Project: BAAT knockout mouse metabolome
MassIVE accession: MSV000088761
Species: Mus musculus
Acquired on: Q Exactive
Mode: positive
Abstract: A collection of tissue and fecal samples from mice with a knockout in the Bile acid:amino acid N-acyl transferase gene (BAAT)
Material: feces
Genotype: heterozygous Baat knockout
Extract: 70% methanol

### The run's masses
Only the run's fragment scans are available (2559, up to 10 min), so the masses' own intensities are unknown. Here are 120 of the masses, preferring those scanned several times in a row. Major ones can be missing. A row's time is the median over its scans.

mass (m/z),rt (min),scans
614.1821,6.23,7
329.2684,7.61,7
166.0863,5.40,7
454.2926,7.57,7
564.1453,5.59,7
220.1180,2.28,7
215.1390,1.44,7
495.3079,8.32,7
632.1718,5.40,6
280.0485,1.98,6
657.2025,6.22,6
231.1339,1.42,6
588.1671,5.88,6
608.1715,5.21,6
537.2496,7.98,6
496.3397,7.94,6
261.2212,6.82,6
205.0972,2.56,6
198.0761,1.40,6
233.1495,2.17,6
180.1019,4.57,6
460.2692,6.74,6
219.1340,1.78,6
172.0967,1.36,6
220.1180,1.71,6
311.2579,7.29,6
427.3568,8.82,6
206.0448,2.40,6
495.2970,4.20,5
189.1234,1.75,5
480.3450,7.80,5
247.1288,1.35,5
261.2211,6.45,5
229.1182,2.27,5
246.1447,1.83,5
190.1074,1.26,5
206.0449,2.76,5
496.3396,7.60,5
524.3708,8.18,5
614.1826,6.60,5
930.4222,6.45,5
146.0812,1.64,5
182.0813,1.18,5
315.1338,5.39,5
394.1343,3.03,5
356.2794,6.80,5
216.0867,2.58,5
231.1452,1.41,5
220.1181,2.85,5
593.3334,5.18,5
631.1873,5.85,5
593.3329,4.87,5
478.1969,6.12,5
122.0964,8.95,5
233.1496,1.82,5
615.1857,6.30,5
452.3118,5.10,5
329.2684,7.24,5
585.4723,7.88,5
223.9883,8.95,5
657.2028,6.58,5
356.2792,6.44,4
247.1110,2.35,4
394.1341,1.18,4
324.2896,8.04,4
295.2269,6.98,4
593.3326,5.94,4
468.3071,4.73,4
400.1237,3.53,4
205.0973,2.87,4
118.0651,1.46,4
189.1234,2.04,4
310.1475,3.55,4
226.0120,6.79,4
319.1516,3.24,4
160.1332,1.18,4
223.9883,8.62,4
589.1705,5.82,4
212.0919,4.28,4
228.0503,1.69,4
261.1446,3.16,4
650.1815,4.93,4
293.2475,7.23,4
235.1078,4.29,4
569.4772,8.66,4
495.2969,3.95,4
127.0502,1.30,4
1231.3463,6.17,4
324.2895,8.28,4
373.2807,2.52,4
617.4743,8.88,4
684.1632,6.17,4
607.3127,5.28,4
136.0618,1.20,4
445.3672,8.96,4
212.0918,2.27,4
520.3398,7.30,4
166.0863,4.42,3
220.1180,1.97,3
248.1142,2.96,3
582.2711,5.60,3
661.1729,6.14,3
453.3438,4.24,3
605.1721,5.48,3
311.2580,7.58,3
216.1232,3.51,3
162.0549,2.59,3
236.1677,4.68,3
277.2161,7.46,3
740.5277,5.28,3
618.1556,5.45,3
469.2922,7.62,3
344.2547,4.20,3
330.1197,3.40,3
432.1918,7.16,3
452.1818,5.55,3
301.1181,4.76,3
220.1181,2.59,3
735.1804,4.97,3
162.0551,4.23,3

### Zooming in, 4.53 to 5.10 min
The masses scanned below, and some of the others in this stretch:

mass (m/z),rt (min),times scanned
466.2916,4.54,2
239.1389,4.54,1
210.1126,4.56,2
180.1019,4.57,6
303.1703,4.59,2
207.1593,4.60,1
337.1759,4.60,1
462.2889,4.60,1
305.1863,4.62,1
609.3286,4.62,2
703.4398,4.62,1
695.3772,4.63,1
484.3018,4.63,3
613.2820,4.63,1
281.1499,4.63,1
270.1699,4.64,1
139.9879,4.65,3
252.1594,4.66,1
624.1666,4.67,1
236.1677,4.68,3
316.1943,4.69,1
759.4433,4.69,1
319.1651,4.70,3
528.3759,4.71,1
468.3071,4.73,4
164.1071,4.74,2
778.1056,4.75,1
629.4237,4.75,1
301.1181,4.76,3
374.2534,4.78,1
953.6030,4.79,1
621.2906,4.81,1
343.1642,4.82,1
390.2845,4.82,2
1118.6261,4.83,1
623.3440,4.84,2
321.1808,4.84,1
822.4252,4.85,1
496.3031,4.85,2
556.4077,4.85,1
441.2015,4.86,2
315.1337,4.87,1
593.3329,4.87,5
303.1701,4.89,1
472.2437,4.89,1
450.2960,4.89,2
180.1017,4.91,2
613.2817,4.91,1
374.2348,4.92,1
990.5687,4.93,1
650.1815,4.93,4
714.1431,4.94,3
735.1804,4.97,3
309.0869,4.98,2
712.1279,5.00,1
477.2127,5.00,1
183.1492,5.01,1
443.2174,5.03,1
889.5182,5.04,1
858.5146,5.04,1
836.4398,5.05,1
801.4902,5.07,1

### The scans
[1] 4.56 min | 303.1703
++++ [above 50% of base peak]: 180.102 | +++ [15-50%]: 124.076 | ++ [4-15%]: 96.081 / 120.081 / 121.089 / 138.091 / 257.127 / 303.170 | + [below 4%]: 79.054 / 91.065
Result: Best ion formula, uncertain: C17H23N2O3+. Confidence 0.53.
Peaks:
  303.170 precursor
  180.102 C10H14NO2+
  138.091 C8H12NO+
  124.076 C7H10NO+
  120.081 C8H10N+
  96.081 C6H10N+

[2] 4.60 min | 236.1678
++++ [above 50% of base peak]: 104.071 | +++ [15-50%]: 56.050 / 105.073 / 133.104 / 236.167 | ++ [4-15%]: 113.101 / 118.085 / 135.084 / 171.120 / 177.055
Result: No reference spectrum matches. Candidate ion formulas, none certain: C11H26NO2S+ 0.80. The first would be C11H25NO2S as [M+H]+. If C11H26NO2S+: fragments: 171.120 C10H19S+, 135.084 C6H15OS+, 133.104 C7H17S+, 118.085 C5H12NO2+, 104.071 C4H10NO2+, 56.050 C3H6N+.

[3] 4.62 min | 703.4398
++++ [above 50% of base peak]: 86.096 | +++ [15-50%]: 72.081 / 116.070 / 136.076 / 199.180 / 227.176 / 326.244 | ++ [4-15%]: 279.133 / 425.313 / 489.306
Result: Likely formula C36H58N6O8 ([M+H]+, ion C36H59N6O8+). Confidence 0.89.
Peaks:
  489.306 C26H41N4O5+
  425.313 C22H41N4O4+
  326.244 C17H32N3O3+
  279.133 C14H19N2O4+
  227.176 C12H23N2O2+
  199.180 C11H23N2O+
  136.076 C8H10NO+
  116.070 C5H10NO2+
  86.096 C5H12N+
  72.081 C4H10N+
Ranked candidates for C36H58N6O8 [M+H]+:
  CC(C)CC(N)C(=O)NC(CC(C)C)C(=O)NC(C(=O)NC(C(=O)NC(Cc1ccc(O)cc1)C(=O)N1CCCC1C(=O)O)C(C)C)C(C)C (in silico) (0.14)
  something else (0.86)

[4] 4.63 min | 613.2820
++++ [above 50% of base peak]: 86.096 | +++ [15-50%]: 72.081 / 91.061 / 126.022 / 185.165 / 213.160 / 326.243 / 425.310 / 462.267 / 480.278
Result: Best ion formula, uncertain: C26H49N2O10S2+. Confidence 0.58.
Peaks:
  425.310 C21H45O8+
  213.160 C11H21N2O2+
  185.165 C10H21N2O+
  126.022 C2H8NO3S+
  86.096 C5H12N+
  72.081 C4H10N+
Ranked candidates for C26H45NO10S2 [M+NH4]+:
  3-Sulfocholyltaurine, CC(CCC(=O)NCCS(=O)(=O)O)C1CCC2C3C(O)CC4CC(OS(=O)(=O)O)CCC4(C)C3CC(O)C12C (0.19)
  something else (0.81)

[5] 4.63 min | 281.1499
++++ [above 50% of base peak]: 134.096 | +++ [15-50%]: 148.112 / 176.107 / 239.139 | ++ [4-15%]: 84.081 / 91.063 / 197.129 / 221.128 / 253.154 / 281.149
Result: Likely formula C14H20N2O4 ([M+H]+, ion C14H21N2O4+). Confidence 0.72. Likely class: Carboxylic acids and derivatives.
Peaks:
  281.149 precursor
  253.154 C13H21N2O3+ (loss of CO)
  239.139 C12H19N2O3+ (loss of C2H2O)
  221.128 C12H17N2O2+ (loss of C2H4O2)
  197.129 C10H17N2O2+ (loss of C4H4O2)
  176.107 C11H14NO+
  148.112 C10H14N+
  134.096 C9H12N+
  84.081 C5H10N+
Ranked candidates for C14H20N2O4 [M+H]+:
  CC(=O)NC(CCCCn1c(C)ccc1C=O)C(=O)O (in silico) (0.14)
  CC(=O)NC1C=CC(CCC(NC(C)=O)C(=O)O)C=C1 (0.09)
  CC(=O)NC(CCCCn1cccc1C(C)=O)C(=O)O (in silico) (0.04)
  something else (0.73)

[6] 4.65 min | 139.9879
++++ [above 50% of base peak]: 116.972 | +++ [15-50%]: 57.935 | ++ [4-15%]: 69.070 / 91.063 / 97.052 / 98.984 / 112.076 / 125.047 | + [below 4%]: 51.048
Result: Likely inorganic or metal-containing ion. Confidence 0.80.

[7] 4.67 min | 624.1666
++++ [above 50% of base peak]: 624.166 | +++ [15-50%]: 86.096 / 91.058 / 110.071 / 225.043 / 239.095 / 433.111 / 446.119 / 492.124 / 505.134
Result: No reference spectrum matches. Formula: undetermined. Mass differences fit C5H8O4 to 492.124. Fragments with one fitting formula: 110.071 C5H8N3+, 86.096 C5H12N+. Commonly read as 110.071 (histidine immonium), 86.096 (leucine or isoleucine immonium), though other structures fit.

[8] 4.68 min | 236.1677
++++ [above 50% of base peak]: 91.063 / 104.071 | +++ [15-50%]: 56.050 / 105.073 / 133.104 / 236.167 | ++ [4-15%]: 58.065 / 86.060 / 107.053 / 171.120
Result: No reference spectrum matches. Candidate ion formulas, none certain: C11H26NO2S+ 0.85. The first would be C11H25NO2S as [M+H]+. If C11H26NO2S+: fragments: 171.120 C10H19S+, 133.104 C7H17S+, 107.053 C4H11OS+, 104.071 C4H10NO2+, 86.060 C4H8NO+, 58.065 C3H8N+, 56.050 C3H6N+.

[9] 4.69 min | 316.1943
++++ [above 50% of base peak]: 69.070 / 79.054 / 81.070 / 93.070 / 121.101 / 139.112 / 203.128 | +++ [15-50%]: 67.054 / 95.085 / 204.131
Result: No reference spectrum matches. Formula: undetermined. Fragments with one fitting formula: 139.112 C9H15O+, 121.101 C9H13+, 95.085 C7H11+, 93.070 C7H9+, 81.070 C6H9+, 79.054 C6H7+, 69.070 C5H9+, 67.054 C5H7+.

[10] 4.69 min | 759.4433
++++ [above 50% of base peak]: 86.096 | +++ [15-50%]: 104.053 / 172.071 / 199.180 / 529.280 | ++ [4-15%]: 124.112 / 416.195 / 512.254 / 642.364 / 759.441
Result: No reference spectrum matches. Formula: undetermined. Fragments with one fitting formula: 172.071 C6H10N3O3+, 124.112 C8H14N+, 86.096 C5H12N+. Commonly read as 86.096 (leucine or isoleucine immonium), though other structures fit.

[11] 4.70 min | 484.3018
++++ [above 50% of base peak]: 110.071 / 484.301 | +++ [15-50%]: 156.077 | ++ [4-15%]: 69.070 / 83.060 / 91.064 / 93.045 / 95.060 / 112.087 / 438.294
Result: Likely formula C24H41N3O7 ([M+H]+, ion C24H42N3O7+). A better scan would help confirm this. Confidence 0.77.
Peaks:
  484.301 precursor
  156.077 C6H10N3O2+
  112.087 C5H10N3+
  110.071 C5H8N3+
  95.060 C5H7N2+
  93.045 C5H5N2+
  83.060 C4H7N2+
  69.070 C5H9+

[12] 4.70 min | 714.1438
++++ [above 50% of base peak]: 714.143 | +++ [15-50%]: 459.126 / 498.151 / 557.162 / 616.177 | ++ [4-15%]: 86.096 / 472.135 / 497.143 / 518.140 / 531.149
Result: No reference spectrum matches. Formula: undetermined. Fragments with one fitting formula: 86.096 C5H12N+. Commonly read as 86.096 (leucine or isoleucine immonium), though other structures fit.

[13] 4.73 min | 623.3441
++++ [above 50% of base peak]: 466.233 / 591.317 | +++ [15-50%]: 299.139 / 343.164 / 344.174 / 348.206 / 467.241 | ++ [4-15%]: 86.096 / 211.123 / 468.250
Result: Best ion formula, uncertain: C34H47N4O7+. Confidence 0.72.
Peaks:
  591.317 C33H43N4O6+ (loss of CH4O)
  466.233 C26H32N3O5+
  348.206 C22H26N3O+
  344.174 C19H24N2O4+•
  343.164 C19H23N2O4+
  299.139 C17H19N2O3+
  211.123 C14H15N2+
  86.096 C5H12N+

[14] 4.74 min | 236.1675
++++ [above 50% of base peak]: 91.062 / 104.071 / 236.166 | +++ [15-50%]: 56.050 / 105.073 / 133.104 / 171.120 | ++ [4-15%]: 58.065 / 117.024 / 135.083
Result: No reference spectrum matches. Formula: undetermined. Fragments with one fitting formula: 104.071 C4H10NO2+, 58.065 C3H8N+.

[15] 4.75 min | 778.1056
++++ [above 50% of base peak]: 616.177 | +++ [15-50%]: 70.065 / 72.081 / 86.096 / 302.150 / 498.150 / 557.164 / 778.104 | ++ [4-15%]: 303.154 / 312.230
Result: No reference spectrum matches. Formula: undetermined. Fragments with one fitting formula: 86.096 C5H12N+, 72.081 C4H10N+, 70.065 C4H8N+. Commonly read as 86.096 (leucine or isoleucine immonium), 70.065 (proline immonium), though other structures fit.

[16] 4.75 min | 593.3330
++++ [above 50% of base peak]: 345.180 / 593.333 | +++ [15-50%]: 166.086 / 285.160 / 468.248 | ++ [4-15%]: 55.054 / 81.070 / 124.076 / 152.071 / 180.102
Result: Tentatively Urobilinogen, CCC1=C(C)C(Cc2[nH]c(Cc3[nH]c(CC4NC(=O)C(C)=C4CC)c(C)c3CCC(=O)O)c(CCC(=O)O)c2C)NC1=O (C33H44N4O6, [M+H]+). Confidence 0.52. Likely class: Tetrapyrroles and derivatives.
Peaks:
  593.333 precursor
  468.248 C26H34N3O5+
  345.180 C19H25N2O4+
  285.160 C17H21N2O2+
  180.102 C10H14NO2+
  166.086 C9H12NO2+
  152.071 C8H10NO2+
  124.076 C7H10NO+
  81.070 C6H9+
  55.054 C4H7+
Ranked candidates for C33H44N4O6 [M+H]+:
  Urobilinogen, CCC1=C(C)C(Cc2[nH]c(Cc3[nH]c(CC4NC(=O)C(C)=C4CC)c(C)c3CCC(=O)O)c(CCC(=O)O)c2C)NC1=O (0.52)
  CCC1=C(C)C(Cc2[nH]c(Cc3[nH]c(CC4NC(=O)C(CC)=C4C)c(C)c3CCC(=O)O)c(CCC(=O)O)c2C)NC1=O (0.04)
  something else (0.44)

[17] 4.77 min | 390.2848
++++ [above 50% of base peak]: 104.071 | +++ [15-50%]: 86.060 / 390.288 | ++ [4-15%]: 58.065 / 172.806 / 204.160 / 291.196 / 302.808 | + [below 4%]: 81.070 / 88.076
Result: Best ion formula, uncertain: C20H40NO6+. A better scan would help confirm this. Confidence 0.88.
Peaks:
  390.288 precursor
  291.196 C18H27O3+
  204.160 C10H22NO3+
  104.071 C4H10NO2+
  86.060 C4H8NO+
  58.065 C3H8N+

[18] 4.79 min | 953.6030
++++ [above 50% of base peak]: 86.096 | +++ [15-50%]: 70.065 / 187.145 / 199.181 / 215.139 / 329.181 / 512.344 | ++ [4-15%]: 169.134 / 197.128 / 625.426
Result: Best ion formula, uncertain: C50H81N8O10+. Another ion of the same compound would help confirm this. Confidence 0.50.
Peaks:
  215.139 C10H19N2O3+
  199.181 C11H23N2O+
  197.128 C10H17N2O2+
  187.145 C9H19N2O2+
  169.134 C9H17N2O+
  86.096 C5H12N+
  70.065 C4H8N+

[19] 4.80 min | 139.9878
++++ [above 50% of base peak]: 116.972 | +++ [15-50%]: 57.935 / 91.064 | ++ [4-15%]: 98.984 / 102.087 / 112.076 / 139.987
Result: Likely inorganic or metal-containing ion. Confidence 0.80.

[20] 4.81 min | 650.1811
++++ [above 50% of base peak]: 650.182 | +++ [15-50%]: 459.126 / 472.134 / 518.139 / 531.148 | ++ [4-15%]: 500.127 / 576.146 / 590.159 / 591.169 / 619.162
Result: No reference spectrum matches. Formula: undetermined. Mass differences fit C2H4O2 to 590.159, C5H8O4 to 518.139.

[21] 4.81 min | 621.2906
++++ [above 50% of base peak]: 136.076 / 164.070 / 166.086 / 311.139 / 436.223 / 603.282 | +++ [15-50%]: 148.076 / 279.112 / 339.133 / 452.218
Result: Likely formula C33H40N4O8 ([M+H]+, ion C33H41N4O8+). Confidence 0.71.
Peaks:
  603.282 C33H39N4O7+ (loss of H2O)
  452.218 C25H30N3O5+
  436.223 C25H30N3O4+
  339.133 C19H19N2O4+
  311.139 C18H19N2O3+
  279.112 C17H15N2O2+
  166.086 C9H12NO2+
  164.070 C9H10NO2+
  148.076 C9H10NO+
  136.076 C8H10NO+

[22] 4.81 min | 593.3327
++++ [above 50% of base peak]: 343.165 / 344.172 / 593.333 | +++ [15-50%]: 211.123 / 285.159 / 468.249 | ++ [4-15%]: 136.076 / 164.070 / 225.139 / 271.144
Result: Likely formula C33H44N4O6 ([M+H]+, ion C33H45N4O6+). Confidence 0.74.
Peaks:
  593.333 precursor
  468.249 C26H34N3O5+
  344.172 C19H24N2O4+•
  343.165 C19H23N2O4+
  285.159 C17H21N2O2+
  271.144 C16H19N2O2+
  225.139 C15H17N2+
  211.123 C14H15N2+
  164.070 C9H10NO2+
  136.076 C8H10NO+
Ranked candidates for C33H44N4O6 [M+H]+:
  CCC1=C(C)C(CC2=NC(=Cc3[nH]c(CC4NC(=O)C(C)C4CC)c(C)c3CCC(=O)O)C(CCC(=O)O)=C2C)NC1=O (in silico) (0.17)
  something else (0.83)

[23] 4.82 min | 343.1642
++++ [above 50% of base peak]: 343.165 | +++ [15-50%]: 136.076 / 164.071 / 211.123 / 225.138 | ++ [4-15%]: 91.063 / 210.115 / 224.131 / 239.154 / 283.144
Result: Best ion formula, uncertain: C19H23N2O4+. May be an in-source fragment. Confidence 0.89.
Peaks:
  343.165 precursor
  283.144 C17H19N2O2+ (loss of C2H4O2)
  239.154 C16H19N2+
  225.138 C15H17N2+
  224.131 C15H16N2+•
  211.123 C14H15N2+
  210.115 C14H14N2+•
  164.071 C9H10NO2+
  136.076 C8H10NO+

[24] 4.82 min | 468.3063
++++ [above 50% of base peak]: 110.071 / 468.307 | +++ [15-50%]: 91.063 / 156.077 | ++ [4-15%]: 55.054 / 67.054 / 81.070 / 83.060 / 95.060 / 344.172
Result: Best ion formula, uncertain: C24H42N3O6+. Confidence 0.76.
Peaks:
  468.307 precursor
  156.077 C6H10N3O2+
  110.071 C5H8N3+
  95.060 C5H7N2+
  83.060 C4H7N2+
  81.070 C6H9+
  67.054 C5H7+
  55.054 C4H7+

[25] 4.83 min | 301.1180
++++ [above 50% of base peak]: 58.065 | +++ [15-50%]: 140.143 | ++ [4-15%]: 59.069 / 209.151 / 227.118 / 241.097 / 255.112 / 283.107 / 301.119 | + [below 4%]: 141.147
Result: Likely formula C16H16N2O4 ([M+H]+, ion C16H17N2O4+). A better scan would help confirm this. Confidence 0.83.
Peaks:
  301.119 precursor
  283.107 C16H15N2O3+ (loss of H2O)
  255.112 C15H15N2O2+ (loss of CH2O2)
  241.097 C14H13N2O2+ (loss of C2H4O2)
  227.118 C14H15N2O+ (loss of C2H2O3)
  58.065 C3H8N+

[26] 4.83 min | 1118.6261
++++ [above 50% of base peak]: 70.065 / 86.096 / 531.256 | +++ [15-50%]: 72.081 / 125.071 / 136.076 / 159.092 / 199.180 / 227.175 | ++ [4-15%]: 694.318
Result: Likely formula C56H83N11O13 ([M+H]+, ion C56H84N11O13+). Confidence 0.72.
Peaks:
  227.175 C12H23N2O2+
  199.180 C11H23N2O+
  159.092 C10H11N2+
  136.076 C8H10NO+
  125.071 C6H9N2O+
  86.096 C5H12N+
  72.081 C4H10N+
  70.065 C4H8N+
Ranked candidates for C56H83N11O13 [M+H]+:
  CC(C)CC(N)C(=O)NC(CC(C)C)C(=O)NC(C(=O)NC(C(=O)NC(Cc1ccc(O)cc1)C(=O)N1CCCC1C(=O)NC(Cc1c[nH]c2ccccc12)C(=O)NC(C(=O)NC(CCC(N)=O)C(=O)O)C(C)O)C(C)C)C(C)C (in silico) (0.16)
  something else (0.84)

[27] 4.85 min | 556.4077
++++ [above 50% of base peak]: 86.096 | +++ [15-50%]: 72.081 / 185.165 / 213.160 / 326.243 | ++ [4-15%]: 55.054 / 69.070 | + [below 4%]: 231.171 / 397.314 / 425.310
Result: Likely formula C28H53N5O6 ([M+H]+, ion C28H54N5O6+). Confidence 0.99.
Peaks:
  326.243 C17H32N3O3+
  213.160 C11H21N2O2+
  185.165 C10H21N2O+
  86.096 C5H12N+
  72.081 C4H10N+
  69.070 C5H9+
  55.054 C4H7+

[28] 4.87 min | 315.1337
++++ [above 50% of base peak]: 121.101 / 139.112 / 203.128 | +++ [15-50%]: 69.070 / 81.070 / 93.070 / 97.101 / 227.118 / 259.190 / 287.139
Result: Best ion formula, uncertain: C17H19N2O4+. Another ion of the same compound would help confirm this. Confidence 0.64.
Peaks:
  287.139 C16H19N2O3+ (loss of CO)
  227.118 C14H15N2O+ (loss of C3H4O3)
  139.112 C9H15O+
  121.101 C9H13+
  97.101 C7H13+
  93.070 C7H9+
  81.070 C6H9+
  69.070 C5H9+

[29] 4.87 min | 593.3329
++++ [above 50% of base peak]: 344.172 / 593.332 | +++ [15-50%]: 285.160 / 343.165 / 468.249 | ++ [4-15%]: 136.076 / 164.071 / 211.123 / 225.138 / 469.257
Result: Likely formula C33H44N4O6 ([M+H]+, ion C33H45N4O6+). Confidence 0.74.
Peaks:
  593.332 precursor
  468.249 C26H34N3O5+
  344.172 C19H24N2O4+•
  343.165 C19H23N2O4+
  285.160 C17H21N2O2+
  225.138 C15H17N2+
  211.123 C14H15N2+
  164.071 C9H10NO2+
  136.076 C8H10NO+
Ranked candidates for C33H44N4O6 [M+H]+:
  CCC1=C(C)C(CC2=NC(=Cc3[nH]c(CC4NC(=O)C(C)C4CC)c(C)c3CCC(=O)O)C(CCC(=O)O)=C2C)NC1=O (in silico) (0.17)
  something else (0.83)

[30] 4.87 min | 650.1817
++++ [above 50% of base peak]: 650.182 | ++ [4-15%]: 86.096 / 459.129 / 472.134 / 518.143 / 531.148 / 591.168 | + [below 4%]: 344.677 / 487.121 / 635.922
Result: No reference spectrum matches. Candidate ion formulas, none certain: C24H38NNaO16P+ 0.19. Fragments with one fitting formula: 86.096 C5H12N+. Commonly read as 86.096 (leucine or isoleucine immonium), though other structures fit.

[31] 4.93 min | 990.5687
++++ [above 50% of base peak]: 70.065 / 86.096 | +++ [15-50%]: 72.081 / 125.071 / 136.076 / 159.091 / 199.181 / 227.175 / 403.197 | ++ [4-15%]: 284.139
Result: Likely formula C51H75N9O11 ([M+H]+, ion C51H76N9O11+). Confidence 0.91.
Peaks:
  284.139 C16H18N3O2+
  227.175 C12H23N2O2+
  199.181 C11H23N2O+
  159.091 C10H11N2+
  136.076 C8H10NO+
  125.071 C6H9N2O+
  86.096 C5H12N+
  72.081 C4H10N+
  70.065 C4H8N+

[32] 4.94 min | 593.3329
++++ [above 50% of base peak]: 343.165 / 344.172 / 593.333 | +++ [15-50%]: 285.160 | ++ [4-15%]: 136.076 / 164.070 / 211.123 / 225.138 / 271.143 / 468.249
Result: Likely formula C33H44N4O6 ([M+H]+, ion C33H45N4O6+). Confidence 0.74.
Peaks:
  593.333 precursor
  468.249 C26H34N3O5+
  344.172 C19H24N2O4+•
  343.165 C19H23N2O4+
  285.160 C17H21N2O2+
  271.143 C16H19N2O2+
  225.138 C15H17N2+
  211.123 C14H15N2+
  164.070 C9H10NO2+
  136.076 C8H10NO+
Ranked candidates for C33H44N4O6 [M+H]+:
  CCC1=C(C)C(CC2=NC(=Cc3[nH]c(CC4NC(=O)C(C)C4CC)c(C)c3CCC(=O)O)C(CCC(=O)O)=C2C)NC1=O (in silico) (0.17)
  something else (0.83)

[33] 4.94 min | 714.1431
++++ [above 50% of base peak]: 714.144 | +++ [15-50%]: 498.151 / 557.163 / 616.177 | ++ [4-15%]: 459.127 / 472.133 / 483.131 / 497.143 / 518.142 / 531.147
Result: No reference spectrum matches. Formula: undetermined.

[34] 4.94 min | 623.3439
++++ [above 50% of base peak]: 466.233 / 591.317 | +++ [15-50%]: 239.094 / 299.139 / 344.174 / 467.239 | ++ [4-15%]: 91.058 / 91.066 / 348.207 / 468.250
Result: Best ion formula, uncertain: C34H47N4O7+. Confidence 0.72.
Peaks:
  591.317 C33H43N4O6+ (loss of CH4O)
  466.233 C26H32N3O5+
  348.207 C22H26N3O+
  344.174 C19H24N2O4+•
  299.139 C17H19N2O3+
  239.094 C15H13NO2+•

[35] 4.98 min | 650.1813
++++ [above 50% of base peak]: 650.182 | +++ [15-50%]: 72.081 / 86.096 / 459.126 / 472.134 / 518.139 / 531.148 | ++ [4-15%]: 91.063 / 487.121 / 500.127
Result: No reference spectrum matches. Candidate ion formulas, none certain: C35H33NNaO8S+ 0.10. Mass differences fit C5H8O4 to 518.139. Fragments with one fitting formula: 86.096 C5H12N+, 72.081 C4H10N+. Commonly read as 86.096 (leucine or isoleucine immonium), though other structures fit.

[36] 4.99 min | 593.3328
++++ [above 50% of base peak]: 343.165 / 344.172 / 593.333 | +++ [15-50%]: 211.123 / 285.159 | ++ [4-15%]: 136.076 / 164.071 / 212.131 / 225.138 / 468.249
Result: Likely formula C33H44N4O6 ([M+H]+, ion C33H45N4O6+). Confidence 0.74.
Peaks:
  593.333 precursor
  468.249 C26H34N3O5+
  344.172 C19H24N2O4+•
  343.165 C19H23N2O4+
  285.159 C17H21N2O2+
  225.138 C15H17N2+
  211.123 C14H15N2+
  164.071 C9H10NO2+
  136.076 C8H10NO+
Ranked candidates for C33H44N4O6 [M+H]+:
  CCC1=C(C)C(CC2=NC(=Cc3[nH]c(CC4NC(=O)C(C)C4CC)c(C)c3CCC(=O)O)C(CCC(=O)O)=C2C)NC1=O (in silico) (0.17)
  something else (0.83)

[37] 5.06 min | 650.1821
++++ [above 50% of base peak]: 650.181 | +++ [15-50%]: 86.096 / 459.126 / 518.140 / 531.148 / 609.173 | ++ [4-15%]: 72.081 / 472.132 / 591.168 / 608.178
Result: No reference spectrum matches. Candidate ion formulas, none certain: C24H38NNaO16P+ 0.09. Mass differences fit C5H8O4 to 518.140. Fragments with one fitting formula: 86.096 C5H12N+, 72.081 C4H10N+. Commonly read as 86.096 (leucine or isoleucine immonium), though other structures fit.

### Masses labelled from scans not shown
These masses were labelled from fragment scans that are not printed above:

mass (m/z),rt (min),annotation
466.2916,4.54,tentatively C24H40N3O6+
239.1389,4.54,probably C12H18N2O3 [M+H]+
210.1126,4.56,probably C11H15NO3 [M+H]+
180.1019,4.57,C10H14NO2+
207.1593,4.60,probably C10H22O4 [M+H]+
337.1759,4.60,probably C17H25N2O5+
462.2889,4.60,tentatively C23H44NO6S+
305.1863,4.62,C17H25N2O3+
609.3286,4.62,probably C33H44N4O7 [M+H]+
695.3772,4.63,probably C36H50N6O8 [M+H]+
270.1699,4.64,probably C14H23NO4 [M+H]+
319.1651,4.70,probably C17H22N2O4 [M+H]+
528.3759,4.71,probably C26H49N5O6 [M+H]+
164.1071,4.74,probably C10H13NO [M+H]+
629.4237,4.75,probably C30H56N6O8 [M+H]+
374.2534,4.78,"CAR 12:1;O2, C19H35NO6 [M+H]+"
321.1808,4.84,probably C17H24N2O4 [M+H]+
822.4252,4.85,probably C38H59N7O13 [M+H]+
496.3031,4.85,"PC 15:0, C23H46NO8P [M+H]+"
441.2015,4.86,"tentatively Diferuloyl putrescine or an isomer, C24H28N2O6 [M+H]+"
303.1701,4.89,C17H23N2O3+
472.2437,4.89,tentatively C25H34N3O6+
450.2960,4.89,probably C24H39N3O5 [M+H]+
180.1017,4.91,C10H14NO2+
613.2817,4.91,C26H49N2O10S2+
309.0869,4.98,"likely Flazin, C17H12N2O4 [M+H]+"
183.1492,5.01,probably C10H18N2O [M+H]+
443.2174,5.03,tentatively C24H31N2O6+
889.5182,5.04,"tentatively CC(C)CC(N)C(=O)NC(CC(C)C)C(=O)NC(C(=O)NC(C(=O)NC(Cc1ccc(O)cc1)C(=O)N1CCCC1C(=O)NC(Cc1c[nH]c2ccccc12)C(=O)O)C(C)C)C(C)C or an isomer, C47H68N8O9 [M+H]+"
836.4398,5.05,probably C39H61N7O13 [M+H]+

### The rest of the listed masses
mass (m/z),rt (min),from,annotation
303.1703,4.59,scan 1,tentatively C17H23N2O3+
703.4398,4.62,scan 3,probably C36H58N6O8 [M+H]+
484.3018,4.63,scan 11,probably C24H41N3O7 [M+H]+
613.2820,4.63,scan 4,tentatively C26H49N2O10S2+
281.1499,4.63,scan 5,probably C14H20N2O4 [M+H]+
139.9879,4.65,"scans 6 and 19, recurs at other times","probably an inorganic or metal-containing ion (perhaps background, or a peak's tail)"
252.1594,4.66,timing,probably [M+H-H2O]+ of the molecule that gives 270.1699 (C14H23NO4)
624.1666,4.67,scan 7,unassigned
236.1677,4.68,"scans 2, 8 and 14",unassigned
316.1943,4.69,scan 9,unassigned
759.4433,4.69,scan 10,unassigned
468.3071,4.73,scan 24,tentatively C24H42N3O6+
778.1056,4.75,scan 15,unassigned
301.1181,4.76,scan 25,probably C16H16N2O4 [M+H]+
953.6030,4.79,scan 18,tentatively C50H81N8O10+
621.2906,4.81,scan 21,probably C33H40N4O8 [M+H]+
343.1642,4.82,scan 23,tentatively C19H23N2O4+
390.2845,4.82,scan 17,tentatively C20H40NO6+
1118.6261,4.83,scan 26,probably C56H83N11O13 [M+H]+
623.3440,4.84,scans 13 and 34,tentatively C34H47N4O7+
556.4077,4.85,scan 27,probably C28H53N5O6 [M+H]+
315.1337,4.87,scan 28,tentatively C17H19N2O4+
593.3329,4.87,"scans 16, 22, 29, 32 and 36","tentatively Urobilinogen, C33H44N4O6 [M+H]+"
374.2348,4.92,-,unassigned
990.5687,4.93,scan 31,probably C51H75N9O11 [M+H]+
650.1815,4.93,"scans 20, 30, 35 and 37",unassigned
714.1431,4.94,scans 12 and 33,unassigned
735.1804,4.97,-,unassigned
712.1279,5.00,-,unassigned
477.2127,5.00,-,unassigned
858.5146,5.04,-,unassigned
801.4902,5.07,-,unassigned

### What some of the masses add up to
- At 4.64 min, 2 masses probably come from one molecule, C14H23NO4: 270.1699 [M+H]+ and 252.1594 [M+H-H2O]+.